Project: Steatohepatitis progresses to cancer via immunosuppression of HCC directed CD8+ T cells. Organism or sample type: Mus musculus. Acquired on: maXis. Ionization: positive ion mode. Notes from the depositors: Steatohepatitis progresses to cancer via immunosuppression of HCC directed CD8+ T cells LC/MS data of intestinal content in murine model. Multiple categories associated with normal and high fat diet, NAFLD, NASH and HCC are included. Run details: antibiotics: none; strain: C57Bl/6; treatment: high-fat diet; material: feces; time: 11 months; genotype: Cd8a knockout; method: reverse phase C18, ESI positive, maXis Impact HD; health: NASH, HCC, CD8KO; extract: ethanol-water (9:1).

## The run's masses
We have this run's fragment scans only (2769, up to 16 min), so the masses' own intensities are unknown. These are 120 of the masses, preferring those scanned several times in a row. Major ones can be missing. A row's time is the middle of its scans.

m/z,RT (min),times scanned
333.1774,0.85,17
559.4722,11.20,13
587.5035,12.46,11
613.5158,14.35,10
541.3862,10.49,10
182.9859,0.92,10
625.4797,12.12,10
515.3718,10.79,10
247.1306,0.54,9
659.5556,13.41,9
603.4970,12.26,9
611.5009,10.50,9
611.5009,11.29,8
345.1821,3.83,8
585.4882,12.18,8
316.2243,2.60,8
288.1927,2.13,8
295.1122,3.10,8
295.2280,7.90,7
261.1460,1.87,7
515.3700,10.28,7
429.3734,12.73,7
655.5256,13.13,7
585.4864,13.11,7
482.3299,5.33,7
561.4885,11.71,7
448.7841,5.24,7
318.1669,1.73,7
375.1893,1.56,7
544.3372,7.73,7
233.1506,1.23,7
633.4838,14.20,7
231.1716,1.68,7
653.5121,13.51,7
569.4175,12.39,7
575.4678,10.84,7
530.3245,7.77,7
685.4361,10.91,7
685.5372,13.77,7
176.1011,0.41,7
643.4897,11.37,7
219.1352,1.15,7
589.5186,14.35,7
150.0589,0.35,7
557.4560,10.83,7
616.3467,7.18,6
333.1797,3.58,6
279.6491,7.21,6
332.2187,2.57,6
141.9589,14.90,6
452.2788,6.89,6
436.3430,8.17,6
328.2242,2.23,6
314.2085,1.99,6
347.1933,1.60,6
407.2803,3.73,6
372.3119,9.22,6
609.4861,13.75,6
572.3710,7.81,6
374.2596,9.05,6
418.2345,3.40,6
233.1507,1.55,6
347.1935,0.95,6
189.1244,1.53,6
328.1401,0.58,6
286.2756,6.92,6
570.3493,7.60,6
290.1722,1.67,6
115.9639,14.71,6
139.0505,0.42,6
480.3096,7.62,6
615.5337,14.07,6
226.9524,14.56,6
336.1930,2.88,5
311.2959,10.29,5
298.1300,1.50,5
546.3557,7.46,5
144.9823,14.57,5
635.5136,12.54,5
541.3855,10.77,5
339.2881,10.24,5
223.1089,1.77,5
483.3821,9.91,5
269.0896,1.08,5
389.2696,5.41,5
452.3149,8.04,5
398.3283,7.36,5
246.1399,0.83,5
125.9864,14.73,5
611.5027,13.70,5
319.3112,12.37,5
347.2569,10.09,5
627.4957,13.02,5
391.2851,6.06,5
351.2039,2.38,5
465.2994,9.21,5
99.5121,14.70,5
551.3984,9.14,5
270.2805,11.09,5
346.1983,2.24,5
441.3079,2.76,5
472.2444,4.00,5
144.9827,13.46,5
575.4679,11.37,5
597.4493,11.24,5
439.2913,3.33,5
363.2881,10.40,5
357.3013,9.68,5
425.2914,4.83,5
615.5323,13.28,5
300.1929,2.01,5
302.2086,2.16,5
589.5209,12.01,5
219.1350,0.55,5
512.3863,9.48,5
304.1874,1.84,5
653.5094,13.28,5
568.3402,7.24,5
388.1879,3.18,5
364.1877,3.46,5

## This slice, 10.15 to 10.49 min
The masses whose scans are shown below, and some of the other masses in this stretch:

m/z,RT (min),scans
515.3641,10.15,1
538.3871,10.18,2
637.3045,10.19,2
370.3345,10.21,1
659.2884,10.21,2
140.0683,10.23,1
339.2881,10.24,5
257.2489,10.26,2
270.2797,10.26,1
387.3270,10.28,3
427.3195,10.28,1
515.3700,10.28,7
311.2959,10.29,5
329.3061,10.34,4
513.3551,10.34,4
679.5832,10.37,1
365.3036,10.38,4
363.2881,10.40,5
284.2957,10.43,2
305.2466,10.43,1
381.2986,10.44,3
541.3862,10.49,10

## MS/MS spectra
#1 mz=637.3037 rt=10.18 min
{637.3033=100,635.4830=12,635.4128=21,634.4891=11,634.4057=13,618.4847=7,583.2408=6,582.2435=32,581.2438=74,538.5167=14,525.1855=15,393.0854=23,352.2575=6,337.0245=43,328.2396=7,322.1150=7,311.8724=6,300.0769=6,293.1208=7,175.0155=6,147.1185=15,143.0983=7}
Neutral losses: C4H8 to 581.2438. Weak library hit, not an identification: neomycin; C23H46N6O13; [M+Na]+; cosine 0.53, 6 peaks.

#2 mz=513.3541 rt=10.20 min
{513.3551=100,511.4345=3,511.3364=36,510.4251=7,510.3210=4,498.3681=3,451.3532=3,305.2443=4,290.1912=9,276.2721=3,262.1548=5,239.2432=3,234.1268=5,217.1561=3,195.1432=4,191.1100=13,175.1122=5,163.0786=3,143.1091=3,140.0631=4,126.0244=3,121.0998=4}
Ion formula probably C30H50NaO5+. A better scan would help confirm this.

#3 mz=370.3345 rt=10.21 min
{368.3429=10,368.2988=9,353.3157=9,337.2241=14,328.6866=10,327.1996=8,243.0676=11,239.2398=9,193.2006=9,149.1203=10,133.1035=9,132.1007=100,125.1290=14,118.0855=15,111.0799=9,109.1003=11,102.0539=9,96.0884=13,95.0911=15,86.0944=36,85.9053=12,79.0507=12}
Fragments with one fitting formula: 118.0855 C5H12NO2+, 102.0539 C4H8NO2+.

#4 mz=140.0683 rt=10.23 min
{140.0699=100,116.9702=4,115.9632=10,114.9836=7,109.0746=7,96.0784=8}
Ion formula probably C5H11NNaO2+. Another ion of the same compound would help confirm this.

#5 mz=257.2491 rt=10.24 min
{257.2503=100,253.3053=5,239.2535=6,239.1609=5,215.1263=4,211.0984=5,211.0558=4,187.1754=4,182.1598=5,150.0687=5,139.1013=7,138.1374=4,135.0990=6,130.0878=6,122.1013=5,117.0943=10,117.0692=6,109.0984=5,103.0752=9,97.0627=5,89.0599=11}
Ion formula probably C16H33O2+. A better scan would help confirm this.

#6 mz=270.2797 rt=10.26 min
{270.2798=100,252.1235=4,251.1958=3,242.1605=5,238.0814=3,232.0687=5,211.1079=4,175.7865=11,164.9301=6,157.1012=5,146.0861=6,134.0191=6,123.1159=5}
Ion formula probably C17H36NO+. A better scan would help confirm this.

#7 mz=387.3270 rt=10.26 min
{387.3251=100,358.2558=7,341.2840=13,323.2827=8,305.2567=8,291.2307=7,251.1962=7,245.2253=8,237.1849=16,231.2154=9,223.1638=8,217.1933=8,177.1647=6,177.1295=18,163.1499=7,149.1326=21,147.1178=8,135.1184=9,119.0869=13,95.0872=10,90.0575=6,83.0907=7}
Ion formula probably C26H43O2+. Confidence 0.81.
Ranked candidates:
- 0.19 CCOC(=O)CCC(C)C1CCC2C3CCC4CC(O)CCC4(C)C3CCC12C as [M+H-H2O]+
- 0.07 CCC1C(O)C2C3CCC(C(C)CCC(=O)O)C3(C)CCC2C2(C)CCCCC12 as [M+H-H2O]+
- 0.06 COC(=O)CCC(C)C1CCC2C3CC=C4CC(C)CCC4(C)C3CCC12C as [M+H]+
- 0.68 none of these
Peaks:
- 387.3251 = C26H43O2+ (precursor)
- 341.2840 = C24H37O+ loss of C2H6O
- 291.2307 = C19H31O2+ loss of C7H12
- 245.2253 = C18H29+
- 237.1849 = C15H25O2+
- 217.1933 = C16H25+
- 177.1647 = C13H21+
- 163.1499 = C12H19+
- 149.1326 = C11H17+
- 147.1178 = C11H15+
- 135.1184 = C10H15+
- 119.0869 = C9H11+
- 95.0872 = C7H11+

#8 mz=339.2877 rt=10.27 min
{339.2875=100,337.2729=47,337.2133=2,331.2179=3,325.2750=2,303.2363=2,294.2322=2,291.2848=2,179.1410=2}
Ion formula C21H39O3+; adduct and structure open. A better scan would help confirm this.

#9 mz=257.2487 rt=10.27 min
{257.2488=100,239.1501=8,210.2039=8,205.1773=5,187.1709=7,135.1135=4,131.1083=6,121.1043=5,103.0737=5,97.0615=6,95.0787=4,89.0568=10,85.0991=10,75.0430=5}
Ion C16H33O2+, likely [M+H]+ of C16H32O2; structure open.

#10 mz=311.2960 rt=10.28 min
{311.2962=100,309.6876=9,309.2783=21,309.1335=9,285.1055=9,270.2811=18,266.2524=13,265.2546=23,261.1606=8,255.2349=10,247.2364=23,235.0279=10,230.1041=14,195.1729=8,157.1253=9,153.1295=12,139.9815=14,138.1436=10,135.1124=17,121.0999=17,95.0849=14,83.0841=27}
Ion formula probably C20H39O2+.

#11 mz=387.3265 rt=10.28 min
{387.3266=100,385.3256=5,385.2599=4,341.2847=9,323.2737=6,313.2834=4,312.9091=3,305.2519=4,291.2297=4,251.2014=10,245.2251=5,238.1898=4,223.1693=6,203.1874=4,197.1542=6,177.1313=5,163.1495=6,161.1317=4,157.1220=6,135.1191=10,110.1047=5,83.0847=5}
Ion formula probably C26H43O2+. A better scan would help confirm this.

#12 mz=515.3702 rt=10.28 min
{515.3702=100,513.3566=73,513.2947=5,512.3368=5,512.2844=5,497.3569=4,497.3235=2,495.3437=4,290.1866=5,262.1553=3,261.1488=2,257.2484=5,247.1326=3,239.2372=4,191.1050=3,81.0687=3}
Formula candidates: C27H51N2O7+, score 0.34.

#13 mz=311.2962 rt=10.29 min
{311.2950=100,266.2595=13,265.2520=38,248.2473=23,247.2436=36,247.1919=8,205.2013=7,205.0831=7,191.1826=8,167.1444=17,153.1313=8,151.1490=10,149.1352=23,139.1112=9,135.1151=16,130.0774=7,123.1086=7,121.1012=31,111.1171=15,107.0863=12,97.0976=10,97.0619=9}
Ion C20H39O2+, likely [M+H]+ of C20H38O2; structure open.

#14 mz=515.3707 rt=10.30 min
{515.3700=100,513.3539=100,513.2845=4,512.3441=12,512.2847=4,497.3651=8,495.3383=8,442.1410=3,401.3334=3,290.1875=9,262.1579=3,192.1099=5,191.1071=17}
Ion formula probably C30H52NaO5+. The call may need more than this one scan.

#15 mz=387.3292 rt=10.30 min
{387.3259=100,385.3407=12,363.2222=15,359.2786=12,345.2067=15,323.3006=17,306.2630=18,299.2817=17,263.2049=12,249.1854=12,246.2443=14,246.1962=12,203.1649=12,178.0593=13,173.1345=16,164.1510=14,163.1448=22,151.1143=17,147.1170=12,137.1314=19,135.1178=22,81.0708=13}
Ion formula probably C26H43O2+. A better scan would help confirm this.

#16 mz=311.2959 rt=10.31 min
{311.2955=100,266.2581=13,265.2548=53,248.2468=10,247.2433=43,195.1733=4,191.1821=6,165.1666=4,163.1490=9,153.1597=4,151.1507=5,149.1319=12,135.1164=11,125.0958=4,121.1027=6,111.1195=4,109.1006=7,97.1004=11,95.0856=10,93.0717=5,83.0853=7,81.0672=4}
A weak lead: FA 18:1 ethyl ester, C20H38O2, [M+H]+. Confidence 0.51.
Peaks:
- 311.2955 = C20H39O2+ (precursor)
- 265.2548 = C18H33O+ loss of C2H6O
- 247.2433 = C18H31+
- 195.1733 = C13H23O+
- 163.1490 = C12H19+
- 149.1319 = C11H17+
- 135.1164 = C10H15+
- 125.0958 = C8H13O+
- 121.1027 = C9H13+
- 109.1006 = C8H13+
- 97.1004 = C7H13+
- 95.0856 = C7H11+
- 93.0717 = C7H9+
- 83.0853 = C6H11+

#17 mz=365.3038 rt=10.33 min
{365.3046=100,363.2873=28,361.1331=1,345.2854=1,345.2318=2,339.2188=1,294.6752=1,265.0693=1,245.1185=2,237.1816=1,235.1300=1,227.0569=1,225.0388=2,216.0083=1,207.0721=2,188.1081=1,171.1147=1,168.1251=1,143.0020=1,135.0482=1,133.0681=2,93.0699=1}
Ion formula probably C21H42NaO3+. A better scan would help confirm this.

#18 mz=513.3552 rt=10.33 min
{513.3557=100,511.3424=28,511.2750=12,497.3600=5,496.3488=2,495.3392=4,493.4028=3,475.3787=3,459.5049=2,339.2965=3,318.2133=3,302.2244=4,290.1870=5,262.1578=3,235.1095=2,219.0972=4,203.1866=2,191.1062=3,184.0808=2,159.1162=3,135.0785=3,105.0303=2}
Ion formula probably C30H50NaO5+. A better scan would help confirm this.

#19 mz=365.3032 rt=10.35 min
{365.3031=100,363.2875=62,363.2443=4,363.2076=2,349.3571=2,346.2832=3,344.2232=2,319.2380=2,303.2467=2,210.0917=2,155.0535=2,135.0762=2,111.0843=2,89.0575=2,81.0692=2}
Ion formula C21H42NaO3+; adduct and structure open. Another ion of the same compound would help confirm this.

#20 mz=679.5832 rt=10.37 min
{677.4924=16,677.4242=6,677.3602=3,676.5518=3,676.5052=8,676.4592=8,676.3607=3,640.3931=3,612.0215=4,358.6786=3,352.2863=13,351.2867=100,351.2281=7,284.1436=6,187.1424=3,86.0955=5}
Ion formula probably C40H80NaO6+. A better scan would help confirm this. Confidence 0.87.

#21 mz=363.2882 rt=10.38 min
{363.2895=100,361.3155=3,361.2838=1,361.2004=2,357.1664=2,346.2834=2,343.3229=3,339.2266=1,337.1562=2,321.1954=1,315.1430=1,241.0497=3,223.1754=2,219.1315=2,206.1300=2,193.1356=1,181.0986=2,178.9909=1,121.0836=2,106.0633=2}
Ion formula probably C21H40NaO3+. Another ion of the same compound would help confirm this.

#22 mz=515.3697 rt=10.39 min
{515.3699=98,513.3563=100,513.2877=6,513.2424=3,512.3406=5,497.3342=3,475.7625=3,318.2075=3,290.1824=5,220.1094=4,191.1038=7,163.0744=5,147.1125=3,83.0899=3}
Formula candidates: C27H51N2O7+, score 0.40.

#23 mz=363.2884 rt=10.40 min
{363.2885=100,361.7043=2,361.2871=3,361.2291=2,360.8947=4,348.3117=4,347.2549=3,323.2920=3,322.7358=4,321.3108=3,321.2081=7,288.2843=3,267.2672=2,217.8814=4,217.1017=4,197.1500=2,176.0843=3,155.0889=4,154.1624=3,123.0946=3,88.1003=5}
Ion formula probably C21H40NaO3+. Another ion of the same compound would help confirm this.

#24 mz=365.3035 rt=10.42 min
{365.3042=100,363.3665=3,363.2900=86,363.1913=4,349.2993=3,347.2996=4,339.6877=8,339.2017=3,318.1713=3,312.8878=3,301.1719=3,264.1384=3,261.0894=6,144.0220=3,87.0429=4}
Ion formula C21H42NaO3+; adduct and structure open. Another ion of the same compound would help confirm this.

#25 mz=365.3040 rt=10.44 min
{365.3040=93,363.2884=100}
Ion formula C21H42NaO3+; adduct and structure open. Another ion of the same compound would help confirm this.

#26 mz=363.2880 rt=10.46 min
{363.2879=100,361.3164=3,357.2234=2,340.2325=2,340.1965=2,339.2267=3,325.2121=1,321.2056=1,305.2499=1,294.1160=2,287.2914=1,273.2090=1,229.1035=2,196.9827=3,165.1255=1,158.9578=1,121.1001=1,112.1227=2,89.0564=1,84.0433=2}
Ion formula probably C21H40NaO3+. Another ion of the same compound would help confirm this.

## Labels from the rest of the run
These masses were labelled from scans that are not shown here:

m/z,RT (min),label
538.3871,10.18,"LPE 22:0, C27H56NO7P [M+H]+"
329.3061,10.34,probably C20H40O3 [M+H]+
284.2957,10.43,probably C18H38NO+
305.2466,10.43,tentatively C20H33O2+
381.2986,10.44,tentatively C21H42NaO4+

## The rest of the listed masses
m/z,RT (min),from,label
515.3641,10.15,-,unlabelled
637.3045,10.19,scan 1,unlabelled
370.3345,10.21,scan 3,unlabelled
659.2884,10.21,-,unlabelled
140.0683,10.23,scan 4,tentatively C5H11NNaO2+
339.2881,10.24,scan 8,probably C21H39O3+
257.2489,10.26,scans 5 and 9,probably C16H32O2 [M+H]+
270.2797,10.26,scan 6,tentatively C17H36NO+
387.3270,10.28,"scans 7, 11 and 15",tentatively C26H43O2+
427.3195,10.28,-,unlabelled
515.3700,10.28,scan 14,tentatively C30H52NaO5+
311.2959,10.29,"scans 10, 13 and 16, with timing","tentatively FA 18:1 ethyl ester, C20H38O2 [M+H]+, though it may just be [M+H-H2O]+ of the molecule that gives 329.3061 (C20H40O3)"
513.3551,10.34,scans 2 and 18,tentatively C30H50NaO5+
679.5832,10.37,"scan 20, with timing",probably [2M+Na]+ of the molecule that gives 329.3061 (C20H40O3)
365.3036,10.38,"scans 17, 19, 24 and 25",tentatively C21H42NaO3+
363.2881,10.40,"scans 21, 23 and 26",tentatively C21H40NaO3+
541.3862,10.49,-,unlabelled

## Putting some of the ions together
- At 10.34 min, 2 masses probably come from one molecule, C20H40O3: 329.3061 [M+H]+ and 679.5832 [2M+Na]+.